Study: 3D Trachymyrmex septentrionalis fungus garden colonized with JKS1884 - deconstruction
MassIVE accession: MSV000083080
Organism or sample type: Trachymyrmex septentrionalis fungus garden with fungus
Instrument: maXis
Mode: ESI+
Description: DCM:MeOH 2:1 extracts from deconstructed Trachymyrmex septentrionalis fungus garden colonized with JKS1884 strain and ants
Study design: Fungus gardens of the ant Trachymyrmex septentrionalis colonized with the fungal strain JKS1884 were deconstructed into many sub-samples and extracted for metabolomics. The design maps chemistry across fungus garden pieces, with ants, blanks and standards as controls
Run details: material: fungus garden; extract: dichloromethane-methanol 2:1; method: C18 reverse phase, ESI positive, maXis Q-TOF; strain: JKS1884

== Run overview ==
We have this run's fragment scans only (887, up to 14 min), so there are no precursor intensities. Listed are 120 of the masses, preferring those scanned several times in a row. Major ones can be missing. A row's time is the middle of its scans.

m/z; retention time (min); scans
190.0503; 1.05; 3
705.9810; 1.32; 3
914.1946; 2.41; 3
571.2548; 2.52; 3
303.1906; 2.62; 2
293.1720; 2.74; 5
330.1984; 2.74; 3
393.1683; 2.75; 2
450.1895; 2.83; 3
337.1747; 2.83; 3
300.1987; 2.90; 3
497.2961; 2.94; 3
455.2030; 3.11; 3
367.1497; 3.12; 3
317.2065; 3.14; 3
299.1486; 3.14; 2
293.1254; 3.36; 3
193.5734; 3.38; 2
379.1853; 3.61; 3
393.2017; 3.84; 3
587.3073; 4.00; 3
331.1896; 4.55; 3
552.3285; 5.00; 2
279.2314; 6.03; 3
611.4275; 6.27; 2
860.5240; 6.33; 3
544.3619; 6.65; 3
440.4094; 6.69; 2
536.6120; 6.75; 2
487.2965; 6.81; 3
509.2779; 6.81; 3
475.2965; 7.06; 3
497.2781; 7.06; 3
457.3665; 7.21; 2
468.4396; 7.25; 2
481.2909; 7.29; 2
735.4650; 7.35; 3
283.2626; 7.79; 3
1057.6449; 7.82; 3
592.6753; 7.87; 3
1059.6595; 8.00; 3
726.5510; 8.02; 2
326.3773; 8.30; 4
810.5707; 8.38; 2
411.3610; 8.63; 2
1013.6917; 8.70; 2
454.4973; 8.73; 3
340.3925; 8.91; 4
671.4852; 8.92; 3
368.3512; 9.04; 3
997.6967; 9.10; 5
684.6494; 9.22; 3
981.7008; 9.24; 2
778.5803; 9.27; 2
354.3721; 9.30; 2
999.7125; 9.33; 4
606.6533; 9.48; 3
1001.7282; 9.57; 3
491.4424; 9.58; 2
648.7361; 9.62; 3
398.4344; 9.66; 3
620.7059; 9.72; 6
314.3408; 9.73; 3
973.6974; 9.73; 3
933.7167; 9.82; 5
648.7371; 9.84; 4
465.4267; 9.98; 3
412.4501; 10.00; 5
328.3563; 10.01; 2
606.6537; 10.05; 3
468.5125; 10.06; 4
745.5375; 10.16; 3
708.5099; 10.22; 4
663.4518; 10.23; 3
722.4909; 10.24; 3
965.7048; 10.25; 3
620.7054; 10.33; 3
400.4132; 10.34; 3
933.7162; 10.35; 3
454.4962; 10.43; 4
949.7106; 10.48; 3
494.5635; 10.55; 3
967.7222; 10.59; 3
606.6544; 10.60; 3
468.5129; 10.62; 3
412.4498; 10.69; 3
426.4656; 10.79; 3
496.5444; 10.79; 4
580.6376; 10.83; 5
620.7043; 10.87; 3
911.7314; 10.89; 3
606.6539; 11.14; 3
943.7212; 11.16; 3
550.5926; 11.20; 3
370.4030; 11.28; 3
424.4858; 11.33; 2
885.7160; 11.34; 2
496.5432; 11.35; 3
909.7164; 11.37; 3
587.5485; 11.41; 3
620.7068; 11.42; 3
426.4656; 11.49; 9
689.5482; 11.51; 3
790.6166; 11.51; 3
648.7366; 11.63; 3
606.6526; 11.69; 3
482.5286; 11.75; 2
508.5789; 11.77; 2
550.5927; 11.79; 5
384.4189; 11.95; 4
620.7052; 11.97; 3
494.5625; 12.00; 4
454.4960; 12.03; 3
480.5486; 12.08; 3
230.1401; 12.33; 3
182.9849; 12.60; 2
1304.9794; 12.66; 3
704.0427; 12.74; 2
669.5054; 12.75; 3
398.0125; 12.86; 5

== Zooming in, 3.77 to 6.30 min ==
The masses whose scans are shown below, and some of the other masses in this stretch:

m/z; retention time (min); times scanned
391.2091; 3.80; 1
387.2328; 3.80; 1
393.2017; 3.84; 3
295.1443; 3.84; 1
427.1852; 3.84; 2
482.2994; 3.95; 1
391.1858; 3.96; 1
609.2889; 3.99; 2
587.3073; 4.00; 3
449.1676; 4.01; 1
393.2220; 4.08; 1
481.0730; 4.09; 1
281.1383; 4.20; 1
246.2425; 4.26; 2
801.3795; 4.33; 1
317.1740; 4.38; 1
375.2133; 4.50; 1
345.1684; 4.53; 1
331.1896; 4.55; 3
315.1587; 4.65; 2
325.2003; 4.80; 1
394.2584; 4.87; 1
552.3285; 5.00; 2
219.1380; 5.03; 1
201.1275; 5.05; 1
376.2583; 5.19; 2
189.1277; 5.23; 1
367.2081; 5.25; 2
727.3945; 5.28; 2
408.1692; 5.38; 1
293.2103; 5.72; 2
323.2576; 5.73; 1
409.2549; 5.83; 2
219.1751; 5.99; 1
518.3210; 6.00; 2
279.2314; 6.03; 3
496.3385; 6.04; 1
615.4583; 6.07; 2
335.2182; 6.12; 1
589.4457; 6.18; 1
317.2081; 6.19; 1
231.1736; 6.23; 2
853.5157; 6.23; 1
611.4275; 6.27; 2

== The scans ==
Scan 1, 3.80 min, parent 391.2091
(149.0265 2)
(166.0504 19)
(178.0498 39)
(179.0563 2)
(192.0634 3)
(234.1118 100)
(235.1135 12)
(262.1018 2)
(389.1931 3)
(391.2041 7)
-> Best ion formula, uncertain: C20H32NaO6+. A better scan would help confirm this.

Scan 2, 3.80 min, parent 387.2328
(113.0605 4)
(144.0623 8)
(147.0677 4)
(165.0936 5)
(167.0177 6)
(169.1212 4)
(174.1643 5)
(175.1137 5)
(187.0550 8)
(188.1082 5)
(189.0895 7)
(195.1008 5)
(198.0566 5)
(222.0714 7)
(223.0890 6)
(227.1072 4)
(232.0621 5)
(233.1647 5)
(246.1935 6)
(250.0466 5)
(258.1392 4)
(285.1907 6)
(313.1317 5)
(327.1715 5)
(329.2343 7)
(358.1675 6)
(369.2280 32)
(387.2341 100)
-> Best ion formula, uncertain: C18H36NaO7+. A better scan would help confirm this.

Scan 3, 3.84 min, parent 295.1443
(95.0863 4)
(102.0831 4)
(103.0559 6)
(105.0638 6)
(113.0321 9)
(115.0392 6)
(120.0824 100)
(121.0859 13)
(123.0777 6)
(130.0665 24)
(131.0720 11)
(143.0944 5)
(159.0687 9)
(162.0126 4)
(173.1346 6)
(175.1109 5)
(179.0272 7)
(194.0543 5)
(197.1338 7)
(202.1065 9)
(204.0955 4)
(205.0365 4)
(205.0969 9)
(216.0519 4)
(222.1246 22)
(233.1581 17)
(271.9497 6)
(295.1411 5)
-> Best ion formula, uncertain: C18H19N2O2+. A better scan would help confirm this. Much of the strong signal is not assigned to this ion.

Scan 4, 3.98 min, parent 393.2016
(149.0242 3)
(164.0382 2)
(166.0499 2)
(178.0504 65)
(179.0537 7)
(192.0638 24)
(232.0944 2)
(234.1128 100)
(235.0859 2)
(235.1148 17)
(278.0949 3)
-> Best ion formula, uncertain: C20H29N2O6+.
Peak formulas, by exact mass:
m/z 178.0504 C9H8NO3+
m/z 234.1128 C13H16NO3+

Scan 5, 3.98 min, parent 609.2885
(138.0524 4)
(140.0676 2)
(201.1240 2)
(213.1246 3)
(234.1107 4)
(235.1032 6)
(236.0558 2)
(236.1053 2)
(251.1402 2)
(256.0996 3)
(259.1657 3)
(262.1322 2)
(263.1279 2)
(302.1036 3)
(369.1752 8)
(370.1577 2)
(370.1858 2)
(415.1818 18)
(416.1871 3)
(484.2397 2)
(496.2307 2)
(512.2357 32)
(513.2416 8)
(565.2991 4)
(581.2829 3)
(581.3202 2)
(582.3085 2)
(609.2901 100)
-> C30H42N4NaO8+; most likely C30H42N4O8 as [M+Na]+. No structure assigned.
Peak formulas, by exact mass:
m/z 138.0524 C5H9NNaO2+
m/z 201.1240 C9H17N2O3+
m/z 234.1107 C11H17NNaO3+
m/z 235.1032 C7H15N4O5+
m/z 236.0558 C11H10NO5+
m/z 256.0996 C18H12N2+•
m/z 259.1657 C12H23N2O4+
m/z 262.1322 C15H17N3Na+
m/z 302.1036 C16H16NO5+
m/z 369.1752 C14H26N4NaO6+
m/z 370.1577 C14H25N3NaO7+
m/z 496.2307 C26H35NNaO7+
m/z 512.2357 C25H35N3NaO7+
m/z 565.2991 C29H42N4NaO6+
m/z 609.2901 precursor

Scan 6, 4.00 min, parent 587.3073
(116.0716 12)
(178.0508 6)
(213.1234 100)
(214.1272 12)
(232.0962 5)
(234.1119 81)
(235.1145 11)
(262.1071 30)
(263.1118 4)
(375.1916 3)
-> Elutes with scan 5, and together they fit one molecule, C30H42N4O8, as [M+Na]+ there and [M+H]+ here. So this ion is probably C30H43N4O8+.
Peak formulas, by exact mass:
m/z 116.0716 C5H10NO2+
m/z 178.0508 C9H8NO3+
m/z 213.1234 C10H17N2O3+
m/z 234.1119 C13H16NO3+
m/z 262.1071 C14H16NO4+

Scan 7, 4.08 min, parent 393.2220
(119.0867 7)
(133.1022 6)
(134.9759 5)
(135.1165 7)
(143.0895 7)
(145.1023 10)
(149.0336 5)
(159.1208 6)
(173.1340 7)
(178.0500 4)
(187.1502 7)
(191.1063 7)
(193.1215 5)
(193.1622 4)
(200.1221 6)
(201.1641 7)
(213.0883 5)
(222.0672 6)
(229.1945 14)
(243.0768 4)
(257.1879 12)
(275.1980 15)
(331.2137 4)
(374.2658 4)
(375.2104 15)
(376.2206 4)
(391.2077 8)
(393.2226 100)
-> Low-mass fragments fit 145.1023 C11H13+, 135.1165 C10H15+, 133.1022 C10H13+.

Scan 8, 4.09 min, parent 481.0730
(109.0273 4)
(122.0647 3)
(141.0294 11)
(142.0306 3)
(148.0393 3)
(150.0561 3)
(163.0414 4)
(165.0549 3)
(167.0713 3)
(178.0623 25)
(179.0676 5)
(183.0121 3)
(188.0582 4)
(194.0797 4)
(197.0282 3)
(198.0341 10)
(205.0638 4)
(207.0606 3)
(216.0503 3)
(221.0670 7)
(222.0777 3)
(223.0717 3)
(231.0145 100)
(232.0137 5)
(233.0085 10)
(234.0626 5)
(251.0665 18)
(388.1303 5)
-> C20H21N2O8S2+; most likely C20H20N2O8S2 as [M+H]+. No structure assigned.
Peak formulas, by exact mass:
m/z 141.0294 C5H5N2O3+
m/z 178.0623 C10H10O3+•
m/z 232.0137 C4H10NO8S+
Structure candidates for C20H20N2O8S2 [M+H]+, most likely first:
Gliovirin, COc1ccc(C2SSC34CC56OC5C=CC(O)C6ON3C(=O)C2NC4=O)c(O)c1OC (18%)
COc1ccc(C2SC3NC(=O)C4(CC56OC5C=CC(O)C6ON4C3=O)S2)c(O)c1OC (6%)
something else (76%)

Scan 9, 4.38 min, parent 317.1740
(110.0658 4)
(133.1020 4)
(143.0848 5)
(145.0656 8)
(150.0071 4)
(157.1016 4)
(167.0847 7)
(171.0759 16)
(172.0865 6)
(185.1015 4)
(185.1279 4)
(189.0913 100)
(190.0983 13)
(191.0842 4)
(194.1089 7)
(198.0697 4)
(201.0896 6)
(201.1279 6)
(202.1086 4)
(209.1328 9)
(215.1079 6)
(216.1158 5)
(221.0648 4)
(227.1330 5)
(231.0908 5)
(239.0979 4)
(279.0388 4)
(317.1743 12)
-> Composition C19H25O4+; not identified further.
Peak formulas, by exact mass:
m/z 145.0656 C10H9O+
m/z 189.0913 C12H13O2+
m/z 190.0983 C12H14O2+•
m/z 201.1279 C14H17O+
m/z 209.1328 C16H17+
m/z 215.1079 C14H15O2+
m/z 317.1743 precursor

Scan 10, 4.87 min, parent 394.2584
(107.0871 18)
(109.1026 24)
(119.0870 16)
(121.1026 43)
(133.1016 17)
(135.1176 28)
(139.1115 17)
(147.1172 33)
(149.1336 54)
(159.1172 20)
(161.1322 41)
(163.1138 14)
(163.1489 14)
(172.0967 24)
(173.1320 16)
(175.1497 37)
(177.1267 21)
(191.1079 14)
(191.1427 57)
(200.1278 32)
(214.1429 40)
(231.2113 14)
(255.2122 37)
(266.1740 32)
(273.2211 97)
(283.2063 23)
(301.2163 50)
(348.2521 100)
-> C22H36NO5+; most likely C22H35NO5 as [M+H]+. No structure assigned.
Peak formulas, by exact mass:
m/z 133.1016 C10H13+
m/z 135.1176 C10H15+
m/z 139.1115 C9H15O+
m/z 147.1172 C11H15+
m/z 149.1336 C11H17+
m/z 159.1172 C12H15+
m/z 161.1322 C12H17+
m/z 163.1489 C12H19+
m/z 172.0967 C8H14NO3+
m/z 173.1320 C13H17+
m/z 177.1267 C12H17O+
m/z 191.1079 C12H15O2+
m/z 191.1427 C13H19O+
m/z 200.1278 C10H18NO3+
m/z 214.1429 C11H20NO3+
m/z 231.2113 C17H27+
m/z 255.2122 C19H27+
m/z 273.2211 C19H29O+
m/z 283.2063 C20H27O+
m/z 301.2163 C20H29O2+
m/z 348.2521 C21H34NO3+

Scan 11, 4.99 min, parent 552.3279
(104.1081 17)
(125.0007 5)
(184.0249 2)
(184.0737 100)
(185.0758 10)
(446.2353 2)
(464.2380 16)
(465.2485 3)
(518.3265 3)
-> C26H51NO9P+; most likely C26H50NO9P as [M+H]+. No structure assigned.
Peak formulas, by exact mass:
m/z 104.1081 C5H14NO+
m/z 125.0007 C2H6O4P+
m/z 184.0737 C5H15NO4P+

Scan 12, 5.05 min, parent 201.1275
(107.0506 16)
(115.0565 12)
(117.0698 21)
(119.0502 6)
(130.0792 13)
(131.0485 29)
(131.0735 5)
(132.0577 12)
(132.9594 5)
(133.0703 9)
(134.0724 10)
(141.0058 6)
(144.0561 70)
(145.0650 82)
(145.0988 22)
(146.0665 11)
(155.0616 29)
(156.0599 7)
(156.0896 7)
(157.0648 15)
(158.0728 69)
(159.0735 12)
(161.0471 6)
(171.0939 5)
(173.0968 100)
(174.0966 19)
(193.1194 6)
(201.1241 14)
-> Composition C14H17O+; not identified further.
Peak formulas, by exact mass:
m/z 117.0698 C9H9+
m/z 119.0502 C8H7O+
m/z 131.0485 C9H7O+
m/z 132.0577 C9H8O+•
m/z 145.0650 C10H9O+
m/z 157.0648 C11H9O+
m/z 158.0728 C11H10O+•
m/z 173.0968 C12H13O+

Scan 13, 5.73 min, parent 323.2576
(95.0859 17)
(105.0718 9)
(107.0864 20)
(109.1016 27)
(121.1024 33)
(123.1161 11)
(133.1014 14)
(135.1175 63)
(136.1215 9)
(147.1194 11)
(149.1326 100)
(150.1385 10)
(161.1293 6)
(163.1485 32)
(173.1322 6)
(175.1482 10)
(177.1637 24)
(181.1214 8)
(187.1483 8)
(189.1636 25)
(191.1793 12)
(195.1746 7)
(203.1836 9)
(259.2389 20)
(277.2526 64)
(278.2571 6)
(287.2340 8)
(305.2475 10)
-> Formula C20H34O3, ion [M+H]+. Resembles Imbricatolic Acid (C=C1CCC2C(C)(C(=O)O)CCCC2(C)C1CCC(C)CCO) but not peak for peak; possibly an isomer.
Peak formulas, by exact mass:
m/z 95.0859 C7H11+
m/z 107.0864 C8H11+
m/z 109.1016 C8H13+
m/z 121.1024 C9H13+
m/z 123.1161 C9H15+
m/z 133.1014 C10H13+
m/z 135.1175 C10H15+
m/z 149.1326 C11H17+
m/z 163.1485 C12H19+
m/z 175.1482 C13H19+
m/z 177.1637 C13H21+
m/z 189.1636 C14H21+
m/z 191.1793 C14H23+
m/z 195.1746 C13H23O+
m/z 277.2526 C19H33O+
m/z 305.2475 C20H33O2+

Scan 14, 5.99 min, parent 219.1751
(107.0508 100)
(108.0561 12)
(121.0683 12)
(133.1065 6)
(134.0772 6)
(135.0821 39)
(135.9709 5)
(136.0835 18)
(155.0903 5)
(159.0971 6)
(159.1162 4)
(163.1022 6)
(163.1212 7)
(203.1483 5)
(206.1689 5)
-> Best ion formula, uncertain: C15H23O+. A better scan would help confirm this. Much of the strong signal is not assigned to this ion.

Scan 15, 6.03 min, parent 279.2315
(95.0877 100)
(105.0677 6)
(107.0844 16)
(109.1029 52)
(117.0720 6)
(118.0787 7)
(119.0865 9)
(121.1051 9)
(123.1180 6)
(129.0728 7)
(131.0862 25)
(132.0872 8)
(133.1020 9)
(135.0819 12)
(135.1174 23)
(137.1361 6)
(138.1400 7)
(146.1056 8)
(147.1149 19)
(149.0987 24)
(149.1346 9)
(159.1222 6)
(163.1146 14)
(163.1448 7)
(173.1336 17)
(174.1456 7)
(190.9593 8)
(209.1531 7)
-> Composition C18H31O2+; not identified further. A better scan would help confirm this. Much of the strong signal is not assigned to this ion.

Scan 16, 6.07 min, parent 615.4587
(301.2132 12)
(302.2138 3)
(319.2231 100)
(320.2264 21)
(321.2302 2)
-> Composition C36H64NaO6+; not identified further. Class: Fatty Acyls.
Peak formulas, by exact mass:
m/z 301.2132 C18H30NaO2+
m/z 319.2231 C18H32NaO3+

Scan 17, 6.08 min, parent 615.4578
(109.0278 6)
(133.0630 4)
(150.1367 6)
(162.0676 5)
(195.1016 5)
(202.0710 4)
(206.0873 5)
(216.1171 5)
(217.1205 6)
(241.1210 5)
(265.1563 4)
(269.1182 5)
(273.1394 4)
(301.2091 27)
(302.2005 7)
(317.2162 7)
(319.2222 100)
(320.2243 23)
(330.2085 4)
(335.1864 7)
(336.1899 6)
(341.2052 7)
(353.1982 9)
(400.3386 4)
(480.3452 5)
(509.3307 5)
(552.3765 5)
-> Composition C36H64NaO6+; not identified further. A better scan would help confirm this.

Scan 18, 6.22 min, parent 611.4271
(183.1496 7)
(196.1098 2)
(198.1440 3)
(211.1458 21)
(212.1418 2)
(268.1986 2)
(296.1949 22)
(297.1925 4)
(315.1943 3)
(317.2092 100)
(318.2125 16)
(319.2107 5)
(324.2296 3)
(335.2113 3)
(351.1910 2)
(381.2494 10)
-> Composition C36H60NaO6+; not identified further. This ion alone may not settle the call.
Peak formulas, by exact mass:
m/z 317.2092 C18H30NaO3+
m/z 319.2107 C16H31O6+

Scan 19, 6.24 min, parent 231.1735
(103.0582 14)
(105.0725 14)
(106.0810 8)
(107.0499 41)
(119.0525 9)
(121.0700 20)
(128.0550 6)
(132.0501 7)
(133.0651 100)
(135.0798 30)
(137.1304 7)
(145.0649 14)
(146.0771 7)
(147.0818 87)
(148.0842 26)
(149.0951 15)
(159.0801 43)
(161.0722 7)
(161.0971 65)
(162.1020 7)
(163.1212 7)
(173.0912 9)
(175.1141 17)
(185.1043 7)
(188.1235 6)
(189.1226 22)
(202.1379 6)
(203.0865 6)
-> Best ion formula, uncertain: C16H23O+. A better scan would help confirm this.
Peak formulas, by exact mass:
m/z 107.0499 C7H7O+
m/z 133.0651 C9H9O+
m/z 135.0798 C9H11O+
m/z 145.0649 C10H9O+
m/z 159.0801 C11H11O+
m/z 161.0971 C11H13O+

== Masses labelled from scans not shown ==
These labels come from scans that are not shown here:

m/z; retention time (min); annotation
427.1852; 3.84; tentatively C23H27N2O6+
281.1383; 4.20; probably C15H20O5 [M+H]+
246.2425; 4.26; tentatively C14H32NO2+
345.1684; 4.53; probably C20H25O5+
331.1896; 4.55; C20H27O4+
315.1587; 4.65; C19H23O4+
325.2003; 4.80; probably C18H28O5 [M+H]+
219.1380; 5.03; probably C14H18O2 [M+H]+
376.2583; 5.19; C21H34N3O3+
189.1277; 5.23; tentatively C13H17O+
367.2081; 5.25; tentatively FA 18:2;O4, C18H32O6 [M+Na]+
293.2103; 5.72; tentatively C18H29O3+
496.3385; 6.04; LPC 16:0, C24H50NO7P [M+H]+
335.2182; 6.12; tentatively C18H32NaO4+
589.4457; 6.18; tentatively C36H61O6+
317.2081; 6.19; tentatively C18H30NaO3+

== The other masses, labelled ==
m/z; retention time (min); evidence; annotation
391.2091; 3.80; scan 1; tentatively C20H32NaO6+
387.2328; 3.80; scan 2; tentatively C18H36NaO7+
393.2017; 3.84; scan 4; tentatively C20H29N2O6+
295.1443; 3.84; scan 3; tentatively C18H19N2O2+ (the spectrum may be mixed)
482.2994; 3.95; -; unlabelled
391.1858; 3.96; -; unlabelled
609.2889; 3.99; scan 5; probably C30H42N4O8 [M+Na]+
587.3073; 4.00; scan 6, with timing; probably [M+H]+ of the molecule that gives 609.2889 (C30H42N4O8)
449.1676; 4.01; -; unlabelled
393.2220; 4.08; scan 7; unlabelled
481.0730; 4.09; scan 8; probably C20H20N2O8S2 [M+H]+
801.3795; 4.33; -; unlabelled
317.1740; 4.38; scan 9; C19H25O4+
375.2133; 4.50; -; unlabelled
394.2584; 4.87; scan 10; probably C22H35NO5 [M+H]+
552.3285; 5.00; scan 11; probably C26H50NO9P [M+H]+
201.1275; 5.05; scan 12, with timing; probably [M+H-H2O]+ of the molecule that gives 219.1380 (C14H18O2)
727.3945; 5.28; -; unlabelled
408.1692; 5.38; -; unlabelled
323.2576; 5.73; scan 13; tentatively Imbricatolic Acid or an isomer, C20H34O3 [M+H]+
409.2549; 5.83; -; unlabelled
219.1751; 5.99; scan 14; tentatively C15H23O+ (the spectrum may be mixed)
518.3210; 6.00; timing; probably [M+Na]+ of the molecule that gives 496.3385 (LPC 16:0)
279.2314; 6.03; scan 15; probably C18H31O2+ (the spectrum may be mixed)
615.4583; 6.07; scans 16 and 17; C36H64NaO6+
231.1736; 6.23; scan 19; tentatively C16H23O+
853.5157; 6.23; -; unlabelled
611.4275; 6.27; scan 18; probably C36H60NaO6+

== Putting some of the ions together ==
- At 3.99 min, 2 masses probably come from one molecule, C30H42N4O8: 609.2889 [M+Na]+ and 587.3073 [M+H]+.
- At 5.03 min, 2 masses probably come from one molecule, C14H18O2: 219.1380 [M+H]+ and 201.1275 [M+H-H2O]+.
- At 6.04 min, 2 masses probably come from one molecule, LPC 16:0 (C24H50NO7P): 496.3385 [M+H]+ and 518.3210 [M+Na]+.